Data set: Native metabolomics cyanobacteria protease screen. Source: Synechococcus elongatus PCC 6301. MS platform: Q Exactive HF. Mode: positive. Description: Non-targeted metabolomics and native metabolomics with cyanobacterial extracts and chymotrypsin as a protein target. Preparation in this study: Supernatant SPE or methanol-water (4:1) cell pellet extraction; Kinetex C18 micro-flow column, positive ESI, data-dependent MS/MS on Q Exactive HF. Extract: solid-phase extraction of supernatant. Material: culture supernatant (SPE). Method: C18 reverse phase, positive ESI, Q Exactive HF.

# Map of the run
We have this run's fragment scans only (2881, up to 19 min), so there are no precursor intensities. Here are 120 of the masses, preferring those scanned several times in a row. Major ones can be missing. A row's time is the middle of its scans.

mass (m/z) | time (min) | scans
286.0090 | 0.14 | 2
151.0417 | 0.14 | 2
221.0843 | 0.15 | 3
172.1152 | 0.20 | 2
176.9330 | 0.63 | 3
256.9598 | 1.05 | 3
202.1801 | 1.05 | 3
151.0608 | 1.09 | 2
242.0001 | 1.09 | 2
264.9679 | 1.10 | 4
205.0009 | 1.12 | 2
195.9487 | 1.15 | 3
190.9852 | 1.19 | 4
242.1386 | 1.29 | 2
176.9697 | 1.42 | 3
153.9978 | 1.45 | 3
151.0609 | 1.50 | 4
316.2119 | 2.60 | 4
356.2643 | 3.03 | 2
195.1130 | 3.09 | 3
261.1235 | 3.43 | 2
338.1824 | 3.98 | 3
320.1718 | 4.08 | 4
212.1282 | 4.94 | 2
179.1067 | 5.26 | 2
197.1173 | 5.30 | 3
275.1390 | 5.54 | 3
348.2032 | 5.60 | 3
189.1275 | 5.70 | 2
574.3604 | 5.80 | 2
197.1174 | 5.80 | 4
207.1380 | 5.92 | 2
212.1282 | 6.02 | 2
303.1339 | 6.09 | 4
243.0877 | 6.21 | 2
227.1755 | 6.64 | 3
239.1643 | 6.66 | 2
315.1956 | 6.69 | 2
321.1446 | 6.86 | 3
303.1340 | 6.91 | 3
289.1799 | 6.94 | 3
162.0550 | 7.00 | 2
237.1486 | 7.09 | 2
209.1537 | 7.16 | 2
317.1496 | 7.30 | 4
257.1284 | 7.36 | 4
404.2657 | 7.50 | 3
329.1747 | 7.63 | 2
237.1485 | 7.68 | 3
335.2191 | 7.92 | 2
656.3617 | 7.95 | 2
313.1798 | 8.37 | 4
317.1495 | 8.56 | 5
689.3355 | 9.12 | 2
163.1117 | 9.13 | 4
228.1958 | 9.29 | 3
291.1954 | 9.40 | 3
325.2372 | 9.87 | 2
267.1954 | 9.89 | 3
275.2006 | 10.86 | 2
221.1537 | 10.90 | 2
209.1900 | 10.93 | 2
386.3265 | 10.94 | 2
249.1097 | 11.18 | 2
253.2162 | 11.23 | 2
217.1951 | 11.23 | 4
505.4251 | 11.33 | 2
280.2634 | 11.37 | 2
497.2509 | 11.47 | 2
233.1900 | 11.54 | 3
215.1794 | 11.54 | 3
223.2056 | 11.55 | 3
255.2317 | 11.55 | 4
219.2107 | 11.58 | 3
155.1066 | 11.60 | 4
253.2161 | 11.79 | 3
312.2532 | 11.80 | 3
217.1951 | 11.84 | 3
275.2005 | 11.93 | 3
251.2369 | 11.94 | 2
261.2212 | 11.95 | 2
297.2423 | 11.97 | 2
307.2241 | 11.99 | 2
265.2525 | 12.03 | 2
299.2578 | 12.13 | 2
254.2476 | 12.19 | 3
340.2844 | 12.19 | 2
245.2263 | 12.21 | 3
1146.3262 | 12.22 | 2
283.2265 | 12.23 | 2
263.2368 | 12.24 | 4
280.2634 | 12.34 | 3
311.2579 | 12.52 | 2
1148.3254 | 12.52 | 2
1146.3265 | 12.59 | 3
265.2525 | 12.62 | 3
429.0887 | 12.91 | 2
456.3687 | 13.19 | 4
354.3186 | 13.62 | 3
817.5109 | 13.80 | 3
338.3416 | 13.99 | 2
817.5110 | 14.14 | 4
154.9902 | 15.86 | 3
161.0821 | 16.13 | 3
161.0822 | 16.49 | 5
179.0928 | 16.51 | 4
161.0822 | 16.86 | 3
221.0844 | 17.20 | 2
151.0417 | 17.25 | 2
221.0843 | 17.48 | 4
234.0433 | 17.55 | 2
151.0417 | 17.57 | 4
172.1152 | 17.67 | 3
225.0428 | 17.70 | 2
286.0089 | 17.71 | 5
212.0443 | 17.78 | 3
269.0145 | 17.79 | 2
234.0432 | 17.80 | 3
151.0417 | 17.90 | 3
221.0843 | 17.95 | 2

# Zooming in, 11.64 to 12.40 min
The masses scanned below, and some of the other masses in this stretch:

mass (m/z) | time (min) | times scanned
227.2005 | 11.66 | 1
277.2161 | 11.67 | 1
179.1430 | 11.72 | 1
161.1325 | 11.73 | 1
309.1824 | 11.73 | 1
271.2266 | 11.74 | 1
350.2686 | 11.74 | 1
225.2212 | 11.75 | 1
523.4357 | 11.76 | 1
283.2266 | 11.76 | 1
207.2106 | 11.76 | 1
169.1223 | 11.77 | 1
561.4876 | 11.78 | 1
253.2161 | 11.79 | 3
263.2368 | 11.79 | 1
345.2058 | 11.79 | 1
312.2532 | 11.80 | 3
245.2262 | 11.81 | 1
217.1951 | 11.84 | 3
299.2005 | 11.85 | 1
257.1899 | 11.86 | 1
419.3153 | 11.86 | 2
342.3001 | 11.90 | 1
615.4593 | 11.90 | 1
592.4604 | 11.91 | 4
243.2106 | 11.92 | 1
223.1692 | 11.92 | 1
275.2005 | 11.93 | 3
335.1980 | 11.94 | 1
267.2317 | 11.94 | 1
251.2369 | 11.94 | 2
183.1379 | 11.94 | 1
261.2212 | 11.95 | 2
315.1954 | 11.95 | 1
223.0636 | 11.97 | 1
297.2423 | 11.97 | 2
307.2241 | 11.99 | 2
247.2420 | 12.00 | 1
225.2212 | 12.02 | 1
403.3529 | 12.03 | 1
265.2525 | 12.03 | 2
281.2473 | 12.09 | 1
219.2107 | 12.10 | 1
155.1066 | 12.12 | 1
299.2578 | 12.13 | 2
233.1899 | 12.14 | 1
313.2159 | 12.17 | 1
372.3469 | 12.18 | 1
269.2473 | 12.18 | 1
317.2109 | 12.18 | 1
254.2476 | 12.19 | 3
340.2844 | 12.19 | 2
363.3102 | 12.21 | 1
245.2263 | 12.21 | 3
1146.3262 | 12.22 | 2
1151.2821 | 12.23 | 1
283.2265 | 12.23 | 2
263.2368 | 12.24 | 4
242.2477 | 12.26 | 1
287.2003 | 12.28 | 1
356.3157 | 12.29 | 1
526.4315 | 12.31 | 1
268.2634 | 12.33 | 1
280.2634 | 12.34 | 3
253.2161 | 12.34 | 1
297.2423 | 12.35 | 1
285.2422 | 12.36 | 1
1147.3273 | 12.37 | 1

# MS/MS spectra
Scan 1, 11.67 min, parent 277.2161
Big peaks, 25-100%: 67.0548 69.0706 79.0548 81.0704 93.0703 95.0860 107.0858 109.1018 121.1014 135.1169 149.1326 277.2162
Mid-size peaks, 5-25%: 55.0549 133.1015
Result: The ion is C18H29O2+.
Fragment ions:
- 277.2162 = C18H29O2+ precursor
- 149.1326 = C11H17+ (C7H12O2 lost)
- 135.1169 = C10H15+ (C8H14O2 lost)
- 133.1015 = C10H13+ (C8H16O2 lost)
- 121.1014 = C9H13+ (C9H16O2 lost)
- 109.1018 = C8H13+ (C10H16O2 lost)
- 107.0858 = C8H11+ (C10H18O2 lost)
- 95.0860 = C7H11+ (C11H18O2 lost)
- 93.0703 = C7H9+ (C11H20O2 lost)
- 81.0704 = C6H9+ (C12H20O2 lost)
- 79.0548 = C6H7+ (C12H22O2 lost)
- 69.0706 = C5H9+
- 67.0548 = C5H7+
- 55.0549 = C4H7+

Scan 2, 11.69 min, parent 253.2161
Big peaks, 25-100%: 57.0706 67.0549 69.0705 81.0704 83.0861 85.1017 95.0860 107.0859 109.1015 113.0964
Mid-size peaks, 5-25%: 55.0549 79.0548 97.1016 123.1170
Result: [M+H-H2O]+ of C16H30O3; best candidate, uncertain: 10-keto palmitic acid, CCCCCCC(=O)CCCCCCCCC(=O)O.
Structure candidates for C16H30O3 [M+H-H2O]+, most likely first:
- 10-keto palmitic acid, CCCCCCC(=O)CCCCCCCCC(=O)O, p=58%
- none of these, p=42%
Fragment ions:
- 123.1170 = C9H15+ (C7H14O2 lost)
- 113.0964 = C7H13O+ (C9H16O lost)
- 109.1015 = C8H13+ (C8H16O2 lost)
- 107.0859 = C8H11+ (C8H18O2 lost)
- 97.1016 = C7H13+ (C9H16O2 lost)
- 95.0860 = C7H11+ (C9H18O2 lost)
- 85.1017 = C6H13+ (C10H16O2 lost)
- 83.0861 = C6H11+ (C10H18O2 lost)
- 81.0704 = C6H9+ (C10H20O2 lost)
- 79.0548 = C6H7+ (C10H22O2 lost)
- 69.0705 = C5H9+ (C11H20O2 lost)
- 67.0549 = C5H7+ (C11H22O2 lost)
- 57.0706 = C4H9+ (C12H20O2 lost)
- 55.0549 = C4H7+ (C12H22O2 lost)

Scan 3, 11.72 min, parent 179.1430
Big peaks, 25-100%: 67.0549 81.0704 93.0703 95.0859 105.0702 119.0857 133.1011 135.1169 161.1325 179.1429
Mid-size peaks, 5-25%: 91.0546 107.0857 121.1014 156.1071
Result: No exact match. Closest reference: 12-Hydroxy lauric acid, O=C(O)CCCCCCCCCCCO ([M+H-2H2O]+ 181.1587), shifted by -2.0157 (-H2). Ion formula C12H19O+. The link is tentative.
Fragment ions:
- 179.1429 = C12H19O+ precursor
- 161.1325 = C12H17+ (H2O lost)
- 135.1169 = C10H15+ (C2H4O lost)
- 133.1011 = C10H13+ (C2H6O lost)
- 121.1014 = C9H13+ (C3H6O lost)
- 119.0857 = C9H11+ (C3H8O lost)
- 107.0857 = C8H11+ (C4H8O lost)
- 105.0702 = C8H9+ (C4H10O lost)
- 95.0859 = C7H11+ (C5H8O lost)
- 93.0703 = C7H9+ (C5H10O lost)
- 91.0546 = C7H7+ (C5H12O lost)
- 81.0704 = C6H9+ (C6H10O lost)
- 67.0549 = C5H7+ (C7H12O lost)

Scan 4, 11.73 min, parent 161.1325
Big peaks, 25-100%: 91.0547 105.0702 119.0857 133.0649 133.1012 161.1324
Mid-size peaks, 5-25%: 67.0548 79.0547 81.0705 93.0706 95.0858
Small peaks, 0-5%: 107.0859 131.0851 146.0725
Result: The ion is C12H17+.
Fragment ions:
- 161.1324 = C12H17+ precursor
- 133.1012 = C10H13+ (C2H4 lost)
- 131.0851 = C10H11+ (C2H6 lost)
- 119.0857 = C9H11+ (C3H6 lost)
- 107.0859 = C8H11+ (C4H6 lost)
- 105.0702 = C8H9+ (C4H8 lost)
- 95.0858 = C7H11+ (C5H6 lost)
- 93.0706 = C7H9+ (C5H8 lost)
- 91.0547 = C7H7+ (C5H10 lost)
- 81.0705 = C6H9+ (C6H8 lost)
- 79.0547 = C6H7+ (C6H10 lost)
- 67.0548 = C5H7+ (C7H10 lost)

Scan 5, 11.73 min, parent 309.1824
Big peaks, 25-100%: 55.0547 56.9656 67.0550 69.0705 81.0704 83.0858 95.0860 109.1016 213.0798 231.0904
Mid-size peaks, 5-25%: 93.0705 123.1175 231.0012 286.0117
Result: The ion is C16H30KO3+. This ion alone may not settle the call.
Fragment ions:
- 123.1175 = C9H15+ (C7H15KO3 lost)
- 109.1016 = C8H13+
- 95.0860 = C7H11+
- 93.0705 = C7H9+
- 83.0858 = C6H11+
- 81.0704 = C6H9+
- 69.0705 = C5H9+
- 67.0550 = C5H7+
- 55.0547 = C4H7+

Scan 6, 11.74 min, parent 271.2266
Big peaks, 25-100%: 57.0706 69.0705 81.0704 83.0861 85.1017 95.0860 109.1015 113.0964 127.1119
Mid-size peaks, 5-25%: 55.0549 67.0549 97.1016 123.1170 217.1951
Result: Comes out with scan 2, and the two masses fit one molecule, C16H30O3, as [M+H-H2O]+ there and [M+H]+ here. The ion is then C16H31O3+.
Structure candidates for C16H30O3 [M+H]+, most likely first:
- 9-Oxohexadecanoic acid, CCCCCCCC(=O)CCCCCCCC(=O)O, p=24%
- 10-keto palmitic acid, CCCCCCC(=O)CCCCCCCCC(=O)O, p=5%
- none of these, p=71%
Fragment ions:
- 217.1951 = C16H25+ (3 H2O lost)
- 127.1119 = C8H15O+ (C8H16O2 lost)
- 123.1170 = C9H15+ (C7H16O3 lost)
- 113.0964 = C7H13O+ (C9H18O2 lost)
- 109.1015 = C8H13+ (C8H18O3 lost)
- 97.1016 = C7H13+ (C9H18O3 lost)
- 95.0860 = C7H11+ (C9H20O3 lost)
- 85.1017 = C6H13+ (C10H18O3 lost)
- 83.0861 = C6H11+ (C10H20O3 lost)
- 81.0704 = C6H9+ (C10H22O3 lost)
- 69.0705 = C5H9+
- 67.0549 = C5H7+
- 57.0706 = C4H9+
- 55.0549 = C4H7+

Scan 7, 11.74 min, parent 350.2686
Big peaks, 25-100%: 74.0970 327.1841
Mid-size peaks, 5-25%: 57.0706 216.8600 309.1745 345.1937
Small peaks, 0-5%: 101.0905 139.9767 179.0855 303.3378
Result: Tentative composition C21H36NO3+.
Fragment ions:
- 74.0970 = C4H12N+
- 57.0706 = C4H9+

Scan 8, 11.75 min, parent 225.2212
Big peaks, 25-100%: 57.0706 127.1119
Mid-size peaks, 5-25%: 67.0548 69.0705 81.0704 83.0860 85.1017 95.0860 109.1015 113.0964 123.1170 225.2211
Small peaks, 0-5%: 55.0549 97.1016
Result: The ion is C15H29O+.
Fragment ions:
- 225.2211 = C15H29O+ precursor
- 127.1119 = C8H15O+ (C7H14 lost)
- 123.1170 = C9H15+ (C6H14O lost)
- 113.0964 = C7H13O+ (C8H16 lost)
- 109.1015 = C8H13+ (C7H16O lost)
- 97.1016 = C7H13+ (C8H16O lost)
- 95.0860 = C7H11+ (C8H18O lost)
- 85.1017 = C6H13+ (C9H16O lost)
- 83.0860 = C6H11+ (C9H18O lost)
- 81.0704 = C6H9+ (C9H20O lost)
- 69.0705 = C5H9+ (C10H20O lost)
- 67.0548 = C5H7+ (C10H22O lost)
- 57.0706 = C4H9+ (C11H20O lost)
- 55.0549 = C4H7+ (C11H22O lost)

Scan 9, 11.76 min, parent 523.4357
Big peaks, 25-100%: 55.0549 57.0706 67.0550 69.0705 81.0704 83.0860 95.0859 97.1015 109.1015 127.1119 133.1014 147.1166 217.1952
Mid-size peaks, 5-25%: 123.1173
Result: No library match. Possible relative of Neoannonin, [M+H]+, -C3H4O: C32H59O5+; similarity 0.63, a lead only. Candidate ion formulas, none certain: C32H59O5+ 0.80. Under C32H59O5+: fragments: 217.1952 C16H25+, 147.1166 C11H15+, 133.1014 C10H13+, 127.1119 C8H15O+, 123.1173 C9H15+, 109.1015 C8H13+, 97.1015 C7H13+, 95.0859 C7H11+, 83.0860 C6H11+, 81.0704 C6H9+, 69.0705 C5H9+, 67.0550 C5H7+, 57.0706 C4H9+, 55.0549 C4H7+.

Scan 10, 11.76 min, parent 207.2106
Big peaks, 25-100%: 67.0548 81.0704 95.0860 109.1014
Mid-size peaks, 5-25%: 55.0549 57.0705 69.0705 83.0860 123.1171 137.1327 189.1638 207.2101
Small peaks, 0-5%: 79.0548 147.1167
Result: The ion is C15H27+.
Fragment ions:
- 207.2101 = C15H27+ precursor
- 137.1327 = C10H17+ (C5H10 lost)
- 123.1171 = C9H15+ (C6H12 lost)
- 109.1014 = C8H13+ (C7H14 lost)
- 95.0860 = C7H11+ (C8H16 lost)
- 83.0860 = C6H11+ (C9H16 lost)
- 81.0704 = C6H9+ (C9H18 lost)
- 79.0548 = C6H7+ (C9H20 lost)
- 69.0705 = C5H9+ (C10H18 lost)
- 67.0548 = C5H7+ (C10H20 lost)
- 57.0705 = C4H9+ (C11H18 lost)
- 55.0549 = C4H7+ (C11H20 lost)

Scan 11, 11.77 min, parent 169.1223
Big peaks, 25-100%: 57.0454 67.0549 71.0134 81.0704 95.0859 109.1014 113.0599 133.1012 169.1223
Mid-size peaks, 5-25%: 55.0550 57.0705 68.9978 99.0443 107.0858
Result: The ion is C10H17O2+.
Fragment ions:
- 169.1223 = C10H17O2+ precursor
- 133.1012 = C10H13+ (2 H2O lost)
- 113.0599 = C6H9O2+ (C4H8 lost)
- 109.1014 = C8H13+ (C2H4O2 lost)
- 107.0858 = C8H11+ (C2H6O2 lost)
- 99.0443 = C5H7O2+ (C5H10 lost)
- 95.0859 = C7H11+ (C3H6O2 lost)
- 81.0704 = C6H9+ (C4H8O2 lost)
- 71.0134 = C3H3O2+ (C7H14 lost)
- 68.9978 = C3HO2+ (C7H16 lost)
- 67.0549 = C5H7+ (C5H10O2 lost)
- 57.0705 = C4H9+ (C6H8O2 lost)
- 55.0550 = C4H7+ (C6H10O2 lost)

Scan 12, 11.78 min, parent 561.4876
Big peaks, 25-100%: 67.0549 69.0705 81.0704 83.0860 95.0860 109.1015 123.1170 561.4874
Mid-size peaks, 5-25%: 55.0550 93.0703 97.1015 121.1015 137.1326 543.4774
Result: The ion is C36H65O4+.
Fragment ions:
- 561.4874 = C36H65O4+ precursor
- 543.4774 = C36H63O3+ (H2O lost)
- 137.1326 = C10H17+
- 123.1170 = C9H15+
- 121.1015 = C9H13+
- 109.1015 = C8H13+
- 97.1015 = C7H13+
- 95.0860 = C7H11+
- 93.0703 = C7H9+
- 83.0860 = C6H11+
- 81.0704 = C6H9+
- 69.0705 = C5H9+
- 67.0549 = C5H7+
- 55.0550 = C4H7+

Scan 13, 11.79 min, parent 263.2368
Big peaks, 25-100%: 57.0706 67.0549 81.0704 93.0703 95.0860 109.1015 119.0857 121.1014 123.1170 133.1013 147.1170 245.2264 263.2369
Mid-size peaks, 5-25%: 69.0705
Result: The ion is C18H31O+.
Fragment ions:
- 263.2369 = C18H31O+ precursor
- 245.2264 = C18H29+ (H2O lost)
- 147.1170 = C11H15+ (C7H16O lost)
- 133.1013 = C10H13+ (C8H18O lost)
- 123.1170 = C9H15+ (C9H16O lost)
- 121.1014 = C9H13+ (C9H18O lost)
- 119.0857 = C9H11+ (C9H20O lost)
- 109.1015 = C8H13+ (C10H18O lost)
- 95.0860 = C7H11+ (C11H20O lost)
- 93.0703 = C7H9+ (C11H22O lost)
- 81.0704 = C6H9+ (C12H22O lost)
- 69.0705 = C5H9+ (C13H22O lost)
- 67.0549 = C5H7+ (C13H24O lost)
- 57.0706 = C4H9+

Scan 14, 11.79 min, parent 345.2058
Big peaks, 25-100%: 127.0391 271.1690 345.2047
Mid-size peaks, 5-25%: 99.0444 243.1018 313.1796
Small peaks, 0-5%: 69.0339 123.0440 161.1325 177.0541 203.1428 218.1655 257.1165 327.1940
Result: The ion is C21H29O4+.
Fragment ions:
- 345.2047 = C21H29O4+ precursor
- 271.1690 = C18H23O2+ (C3H6O2 lost)
- 243.1018 = C15H15O3+ (C6H14O lost)
- 203.1428 = C14H19O+ (C7H10O3 lost)
- 161.1325 = C12H17+ (C9H12O4 lost)
- 127.0391 = C6H7O3+
- 99.0444 = C5H7O2+

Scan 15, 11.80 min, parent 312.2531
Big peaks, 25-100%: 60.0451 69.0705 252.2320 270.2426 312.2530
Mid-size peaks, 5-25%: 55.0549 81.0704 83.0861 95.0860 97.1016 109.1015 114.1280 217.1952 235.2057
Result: The ion is C18H34NO3+.
Fragment ions:
- 312.2530 = C18H34NO3+ precursor
- 270.2426 = C16H32NO2+ (C2H2O lost)
- 252.2320 = C16H30NO+ (C2H4O2 lost)
- 235.2057 = C16H27O+ (C2H7NO2 lost)
- 217.1952 = C16H25+
- 114.1280 = C7H16N+ (C11H18O3 lost)
- 109.1015 = C8H13+
- 97.1016 = C7H13+
- 95.0860 = C7H11+
- 83.0861 = C6H11+
- 81.0704 = C6H9+
- 69.0705 = C5H9+
- 60.0451 = C2H6NO+
- 55.0549 = C4H7+

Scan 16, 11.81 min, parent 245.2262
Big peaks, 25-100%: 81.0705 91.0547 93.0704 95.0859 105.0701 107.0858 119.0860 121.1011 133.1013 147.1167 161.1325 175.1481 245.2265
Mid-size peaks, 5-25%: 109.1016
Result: The ion is C18H29+.
Fragment ions:
- 245.2265 = C18H29+ precursor
- 175.1481 = C13H19+ (C5H10 lost)
- 161.1325 = C12H17+ (C6H12 lost)
- 147.1167 = C11H15+ (C7H14 lost)
- 133.1013 = C10H13+ (C8H16 lost)
- 121.1011 = C9H13+ (C9H16 lost)
- 119.0860 = C9H11+ (C9H18 lost)
- 109.1016 = C8H13+ (C10H16 lost)
- 107.0858 = C8H11+ (C10H18 lost)
- 105.0701 = C8H9+ (C10H20 lost)
- 95.0859 = C7H11+ (C11H18 lost)
- 93.0704 = C7H9+ (C11H20 lost)
- 91.0547 = C7H7+ (C11H22 lost)
- 81.0705 = C6H9+ (C12H20 lost)

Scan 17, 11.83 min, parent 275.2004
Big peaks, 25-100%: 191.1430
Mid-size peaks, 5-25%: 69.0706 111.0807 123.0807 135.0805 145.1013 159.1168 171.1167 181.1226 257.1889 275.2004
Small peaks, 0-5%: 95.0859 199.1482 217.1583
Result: The ion is C18H27O2+.
Structure candidates for C18H26O2 [M+H]+, most likely first:
- CC(=O)C=CC=C(C)C=CC12OC1(C)CCCC2(C)C, p=20%
- CC(=O)CCC=C(C)C=CC1=C(C)C(=O)CCC1(C)C, p=17%
- CC(=O)CCC=C(C)C=CC1C(C)=CC(=O)CC1(C)C, p=4%
- CC(=O)C=CC1(C)C(C)CCC2(C)C(C)=CC(=O)CC21, p=4%
- none of these, p=55%
Fragment ions:
- 275.2004 = C18H27O2+ precursor
- 217.1583 = C15H21O+ (C3H6O lost)
- 199.1482 = C15H19+ (C3H8O2 lost)
- 191.1430 = C13H19O+ (C5H8O lost)
- 181.1226 = C11H17O2+ (C7H10 lost)
- 171.1167 = C13H15+ (C5H12O2 lost)
- 159.1168 = C12H15+ (C6H12O2 lost)
- 145.1013 = C11H13+ (C7H14O2 lost)
- 135.0805 = C9H11O+ (C9H16O lost)
- 123.0807 = C8H11O+ (C10H16O lost)
- 111.0807 = C7H11O+ (C11H16O lost)
- 95.0859 = C7H11+ (C11H16O2 lost)
- 69.0706 = C5H9+

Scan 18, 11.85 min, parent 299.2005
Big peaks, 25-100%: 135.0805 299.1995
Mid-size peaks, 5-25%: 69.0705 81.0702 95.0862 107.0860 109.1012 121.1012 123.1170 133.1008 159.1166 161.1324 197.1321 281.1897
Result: The ion is C20H27O2+.
Fragment ions:
- 299.1995 = C20H27O2+ precursor
- 197.1321 = C15H17+ (C5H10O2 lost)
- 161.1324 = C12H17+ (C8H10O2 lost)
- 159.1166 = C12H15+ (C8H12O2 lost)
- 135.0805 = C9H11O+ (C11H16O lost)
- 133.1008 = C10H13+ (C10H14O2 lost)
- 123.1170 = C9H15+ (C11H12O2 lost)
- 121.1012 = C9H13+ (C11H14O2 lost)
- 109.1012 = C8H13+ (C12H14O2 lost)
- 107.0860 = C8H11+ (C12H16O2 lost)
- 95.0862 = C7H11+
- 81.0702 = C6H9+
- 69.0705 = C5H9+

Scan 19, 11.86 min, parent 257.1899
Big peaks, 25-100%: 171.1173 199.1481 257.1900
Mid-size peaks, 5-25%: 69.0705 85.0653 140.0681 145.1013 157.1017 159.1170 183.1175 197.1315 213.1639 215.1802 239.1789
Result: The ion is C18H25O+.
Fragment ions:
- 257.1900 = C18H25O+ precursor
- 215.1802 = C16H23+ (C2H2O lost)
- 213.1639 = C16H21+ (C2H4O lost)
- 199.1481 = C15H19+ (C3H6O lost)
- 183.1175 = C14H15+ (C4H10O lost)
- 171.1173 = C13H15+ (C5H10O lost)
- 159.1170 = C12H15+ (C6H10O lost)
- 157.1017 = C12H13+ (C6H12O lost)
- 145.1013 = C11H13+ (C7H12O lost)
- 85.0653 = C5H9O+ (C13H16 lost)
- 69.0705 = C5H9+ (C13H16O lost)

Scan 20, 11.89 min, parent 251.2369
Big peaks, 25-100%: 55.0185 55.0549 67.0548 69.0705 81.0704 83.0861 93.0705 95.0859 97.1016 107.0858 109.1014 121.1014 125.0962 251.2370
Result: The ion is C17H31O+.
Fragment ions:
- 251.2370 = C17H31O+ precursor
- 125.0962 = C8H13O+ (C9H18 lost)
- 121.1014 = C9H13+ (C8H18O lost)
- 109.1014 = C8H13+ (C9H18O lost)
- 107.0858 = C8H11+ (C9H20O lost)
- 97.1016 = C7H13+ (C10H18O lost)
- 95.0859 = C7H11+ (C10H20O lost)
- 93.0705 = C7H9+ (C10H22O lost)
- 83.0861 = C6H11+ (C11H20O lost)
- 81.0704 = C6H9+ (C11H22O lost)
- 69.0705 = C5H9+ (C12H22O lost)
- 67.0548 = C5H7+ (C12H24O lost)
- 55.0549 = C4H7+ (C13H24O lost)
- 55.0185 = C3H3O+ (C14H28 lost)

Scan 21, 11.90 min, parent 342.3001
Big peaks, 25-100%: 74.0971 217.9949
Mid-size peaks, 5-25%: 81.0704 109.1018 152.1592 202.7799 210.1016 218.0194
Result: The ion is C20H40NO3+.
Structure candidates for C20H39NO3 [M+H]+, most likely first:
- 16-(butylamino)-16-oxohexadecanoic acid, CCCCNC(=O)CCCCCCCCCCCCCCC(=O)O, p=14%
- CC(C)CNC(=O)CCCCCCCCCCCCCCC(=O)O (in silico), p=4%
- none of these, p=82%
Fragment ions:
- 109.1018 = C8H13+
- 81.0704 = C6H9+
- 74.0971 = C4H12N+

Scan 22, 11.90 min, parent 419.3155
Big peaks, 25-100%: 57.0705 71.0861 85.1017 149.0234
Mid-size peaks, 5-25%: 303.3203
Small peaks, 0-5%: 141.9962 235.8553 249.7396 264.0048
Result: Best formula C26H42O4 as [M+H]+; not identified further.
Fragment ions:
- 149.0234 = C8H5O3+
- 85.1017 = C6H13+
- 71.0861 = C5H11+
- 57.0705 = C4H9+

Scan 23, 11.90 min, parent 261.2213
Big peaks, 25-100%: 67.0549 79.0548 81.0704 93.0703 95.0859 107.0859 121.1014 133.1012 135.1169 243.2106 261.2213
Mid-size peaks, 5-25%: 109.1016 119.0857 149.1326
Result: The ion is C18H29O+.
Fragment ions:
- 261.2213 = C18H29O+ precursor
- 243.2106 = C18H27+ (H2O lost)
- 149.1326 = C11H17+ (C7H12O lost)
- 135.1169 = C10H15+ (C8H14O lost)
- 133.1012 = C10H13+ (C8H16O lost)
- 121.1014 = C9H13+ (C9H16O lost)
- 119.0857 = C9H11+ (C9H18O lost)
- 109.1016 = C8H13+ (C10H16O lost)
- 107.0859 = C8H11+ (C10H18O lost)
- 95.0859 = C7H11+ (C11H18O lost)
- 93.0703 = C7H9+ (C11H20O lost)
- 81.0704 = C6H9+ (C12H20O lost)
- 79.0548 = C6H7+ (C12H22O lost)
- 67.0549 = C5H7+ (C13H22O lost)

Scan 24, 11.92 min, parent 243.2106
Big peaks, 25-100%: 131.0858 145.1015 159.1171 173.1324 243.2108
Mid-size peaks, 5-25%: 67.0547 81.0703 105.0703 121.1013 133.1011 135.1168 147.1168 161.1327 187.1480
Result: The ion is C18H27+.
Structure candidates for C18H28O [M+H-H2O]+, most likely first:
- CCC=CCC=CCC=CC=CC(O)CC=CCC (in silico), p=4%
- CCC=CCC=CC=CC(O)CC=CCC=CCC (in silico), p=3%
- CCC=CCC=CCC=CCC=CC=CC(O)CC (in silico), p=3%
- none of these, p=90%
Fragment ions:
- 243.2108 = C18H27+ precursor
- 187.1480 = C14H19+ (C4H8 lost)
- 173.1324 = C13H17+ (C5H10 lost)
- 161.1327 = C12H17+ (C6H10 lost)
- 159.1171 = C12H15+ (C6H12 lost)
- 147.1168 = C11H15+ (C7H12 lost)
- 145.1015 = C11H13+ (C7H14 lost)
- 135.1168 = C10H15+ (C8H12 lost)
- 133.1011 = C10H13+ (C8H14 lost)
- 131.0858 = C10H11+ (C8H16 lost)
- 121.1013 = C9H13+ (C9H14 lost)
- 105.0703 = C8H9+ (C10H18 lost)
- 81.0703 = C6H9+ (C12H18 lost)
- 67.0547 = C5H7+ (C13H20 lost)

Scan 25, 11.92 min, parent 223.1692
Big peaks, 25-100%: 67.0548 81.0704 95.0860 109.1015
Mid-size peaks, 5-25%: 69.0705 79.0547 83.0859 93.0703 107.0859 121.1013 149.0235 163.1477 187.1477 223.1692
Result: The ion is C14H23O2+.
Fragment ions:
- 223.1692 = C14H23O2+ precursor
- 187.1477 = C14H19+ (2 H2O lost)
- 163.1477 = C12H19+ (C2H4O2 lost)
- 121.1013 = C9H13+ (C5H10O2 lost)
- 109.1015 = C8H13+ (C6H10O2 lost)
- 107.0859 = C8H11+ (C6H12O2 lost)
- 95.0860 = C7H11+ (C7H12O2 lost)
- 93.0703 = C7H9+ (C7H14O2 lost)
- 83.0859 = C6H11+ (C8H12O2 lost)
- 81.0704 = C6H9+ (C8H14O2 lost)
- 79.0547 = C6H7+ (C8H16O2 lost)
- 69.0705 = C5H9+ (C9H14O2 lost)
- 67.0548 = C5H7+ (C9H16O2 lost)

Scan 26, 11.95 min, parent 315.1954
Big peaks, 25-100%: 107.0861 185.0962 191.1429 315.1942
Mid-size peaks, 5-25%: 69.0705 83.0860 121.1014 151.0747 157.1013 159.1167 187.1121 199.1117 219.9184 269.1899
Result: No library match. No formula scored well. Neutral losses: CH2O2 to 269.1899. Low-mass fragments fit 157.1013 C12H13+, 121.1014 C9H13+, 107.0861 C8H11+, 83.0860 C6H11+, 69.0705 C5H9+.

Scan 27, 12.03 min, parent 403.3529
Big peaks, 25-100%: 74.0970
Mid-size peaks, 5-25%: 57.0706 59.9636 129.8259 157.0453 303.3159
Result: Tentative composition C22H47N2O4+.
Fragment ions:
- 74.0970 = C4H12N+
- 57.0706 = C4H9+

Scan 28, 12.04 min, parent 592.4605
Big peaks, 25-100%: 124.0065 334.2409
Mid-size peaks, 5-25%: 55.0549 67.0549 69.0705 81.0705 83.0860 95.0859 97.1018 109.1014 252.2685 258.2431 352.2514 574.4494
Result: The ion is C32H66NO6S+.

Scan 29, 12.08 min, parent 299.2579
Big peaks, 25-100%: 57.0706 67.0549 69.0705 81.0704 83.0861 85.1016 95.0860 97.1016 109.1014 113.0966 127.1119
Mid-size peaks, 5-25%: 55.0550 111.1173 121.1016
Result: C18H35O3+; most likely C18H34O3 as [M+H]+. No structure assigned. Class: Fatty Acyls.
Fragment ions:
- 127.1119 = C8H15O+ (C10H20O2 lost)
- 121.1016 = C9H13+
- 113.0966 = C7H13O+ (C11H22O2 lost)
- 111.1173 = C8H15+ (C10H20O3 lost)
- 109.1014 = C8H13+ (C10H22O3 lost)
- 97.1016 = C7H13+
- 95.0860 = C7H11+
- 85.1016 = C6H13+
- 83.0861 = C6H11+
- 81.0704 = C6H9+
- 69.0705 = C5H9+
- 67.0549 = C5H7+
- 57.0706 = C4H9+
- 55.0550 = C4H7+

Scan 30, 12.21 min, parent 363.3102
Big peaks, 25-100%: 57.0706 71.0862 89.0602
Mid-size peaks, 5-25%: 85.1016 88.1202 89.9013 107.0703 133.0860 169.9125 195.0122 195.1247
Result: [M+H]+ of C20H42O5; probably 3,6,9,12-Tetraoxatetracosan-1-ol, CCCCCCCCCCCCOCCOCCOCCOCCO or a near isomer.
Fragment ions:
- 107.0703 = C4H11O3+
- 85.1016 = C6H13+
- 71.0862 = C5H11+
- 57.0706 = C4H9+

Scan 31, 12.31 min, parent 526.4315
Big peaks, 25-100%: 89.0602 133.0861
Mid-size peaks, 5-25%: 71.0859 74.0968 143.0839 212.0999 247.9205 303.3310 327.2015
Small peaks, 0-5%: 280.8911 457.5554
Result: Tentative composition C27H60NO8+.
Structure candidates for C27H56O8 [M+NH4]+, most likely first:
- CCCCCCCCCCCCCOCCOCCOCCOCCOCCOCCOCCO, p=23%
- CC(C)CCCCCCCCCCOCCOCCOCCOCCOCCOCCOCCO, p=3%
- CCCCCCCCCCCC(C)OCCOCCOCCOCCOCCOCCOCCO (in silico), p=3%
- none of these, p=71%
Fragment ions:
- 327.2015 = C14H31O8+ (C13H29N lost)
- 71.0859 = C5H11+

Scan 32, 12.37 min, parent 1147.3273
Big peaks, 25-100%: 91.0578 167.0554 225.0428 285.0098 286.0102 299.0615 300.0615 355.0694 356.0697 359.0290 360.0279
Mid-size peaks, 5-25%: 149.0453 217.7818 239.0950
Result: Likely siloxane background ion.

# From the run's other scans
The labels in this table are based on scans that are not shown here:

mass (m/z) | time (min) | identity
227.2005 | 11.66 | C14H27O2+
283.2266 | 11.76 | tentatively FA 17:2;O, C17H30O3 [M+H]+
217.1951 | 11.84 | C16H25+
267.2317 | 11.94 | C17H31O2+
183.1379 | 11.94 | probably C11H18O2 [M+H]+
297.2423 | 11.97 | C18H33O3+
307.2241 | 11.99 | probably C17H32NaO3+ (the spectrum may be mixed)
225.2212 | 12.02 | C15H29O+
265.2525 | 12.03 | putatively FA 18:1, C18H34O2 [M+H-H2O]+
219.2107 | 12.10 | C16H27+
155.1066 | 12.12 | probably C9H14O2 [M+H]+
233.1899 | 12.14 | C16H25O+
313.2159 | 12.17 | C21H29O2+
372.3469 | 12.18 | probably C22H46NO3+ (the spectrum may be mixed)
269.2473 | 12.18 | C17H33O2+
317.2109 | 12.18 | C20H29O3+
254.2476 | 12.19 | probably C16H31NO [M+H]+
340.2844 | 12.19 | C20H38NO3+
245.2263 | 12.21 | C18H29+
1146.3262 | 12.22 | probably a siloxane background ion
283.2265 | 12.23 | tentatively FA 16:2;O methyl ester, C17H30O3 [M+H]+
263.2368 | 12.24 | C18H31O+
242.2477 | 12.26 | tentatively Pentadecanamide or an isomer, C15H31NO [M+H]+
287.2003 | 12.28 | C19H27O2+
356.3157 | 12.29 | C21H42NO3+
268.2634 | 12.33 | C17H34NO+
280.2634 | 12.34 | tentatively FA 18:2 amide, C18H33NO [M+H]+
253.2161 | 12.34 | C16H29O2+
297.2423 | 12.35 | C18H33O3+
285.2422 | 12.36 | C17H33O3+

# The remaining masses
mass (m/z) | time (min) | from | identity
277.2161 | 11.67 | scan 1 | C18H29O2+
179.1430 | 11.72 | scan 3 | C12H19O+
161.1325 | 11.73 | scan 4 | C12H17+
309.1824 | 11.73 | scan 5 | probably C16H30KO3+
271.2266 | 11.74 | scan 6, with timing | probably [M+H]+ of the molecule that gives 253.2161 (tentatively 10-keto palmitic acid)
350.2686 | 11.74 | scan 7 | tentatively C21H36NO3+
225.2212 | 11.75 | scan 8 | C15H29O+
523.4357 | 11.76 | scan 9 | unknown
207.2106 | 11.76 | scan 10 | C15H27+
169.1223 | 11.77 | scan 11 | C10H17O2+
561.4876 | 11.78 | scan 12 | C36H65O4+
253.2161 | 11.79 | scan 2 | tentatively 10-keto palmitic acid, C16H30O3 [M+H-H2O]+
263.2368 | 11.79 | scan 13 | C18H31O+
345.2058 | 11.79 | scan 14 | C21H29O4+
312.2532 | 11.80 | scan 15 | C18H34NO3+
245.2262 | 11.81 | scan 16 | C18H29+
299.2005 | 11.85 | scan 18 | C20H27O2+
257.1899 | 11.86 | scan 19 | C18H25O+
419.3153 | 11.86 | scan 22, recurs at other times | probably C26H42O4 [M+H]+ (perhaps background, or a peak's tail)
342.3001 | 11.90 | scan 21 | C20H40NO3+
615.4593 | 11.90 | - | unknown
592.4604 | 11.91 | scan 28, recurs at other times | probably C32H66NO6S+ (perhaps background, or a peak's tail)
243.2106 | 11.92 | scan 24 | C18H27+
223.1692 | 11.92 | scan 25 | C14H23O2+
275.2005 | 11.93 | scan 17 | C18H27O2+
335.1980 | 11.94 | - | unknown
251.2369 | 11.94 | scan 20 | C17H31O+
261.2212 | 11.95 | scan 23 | C18H29O+
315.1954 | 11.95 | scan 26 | unknown
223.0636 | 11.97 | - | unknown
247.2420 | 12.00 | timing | probably [M+H-2H2O]+ of the molecule that gives 265.2525 (putatively FA 18:1)
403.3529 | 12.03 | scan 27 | tentatively C22H47N2O4+
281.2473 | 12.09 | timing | probably [M+H-H2O]+ of the molecule that gives 299.2578 (C18H34O3)
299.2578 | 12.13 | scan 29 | probably C18H34O3 [M+H]+
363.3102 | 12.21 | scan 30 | likely 3,6,9,12-Tetraoxatetracosan-1-ol or an isomer, C20H42O5 [M+H]+, usually a lab contaminant
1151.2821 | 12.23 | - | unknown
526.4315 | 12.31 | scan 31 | tentatively C27H60NO8+
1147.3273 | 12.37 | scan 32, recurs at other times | probably a siloxane background ion (perhaps background, or a peak's tail)

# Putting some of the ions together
- At 11.79 min, 2 masses probably come from one molecule, tentatively 10-keto palmitic acid (C16H30O3): 253.2161 [M+H-H2O]+ and 271.2266 [M+H]+.
- At 12.03 min, 2 masses probably come from one molecule, putatively FA 18:1 (C18H34O2): 265.2525 [M+H-H2O]+ and 247.2420 [M+H-2H2O]+.
- At 12.13 min, 2 masses probably come from one molecule, C18H34O3: 299.2578 [M+H]+ and 281.2473 [M+H-H2O]+.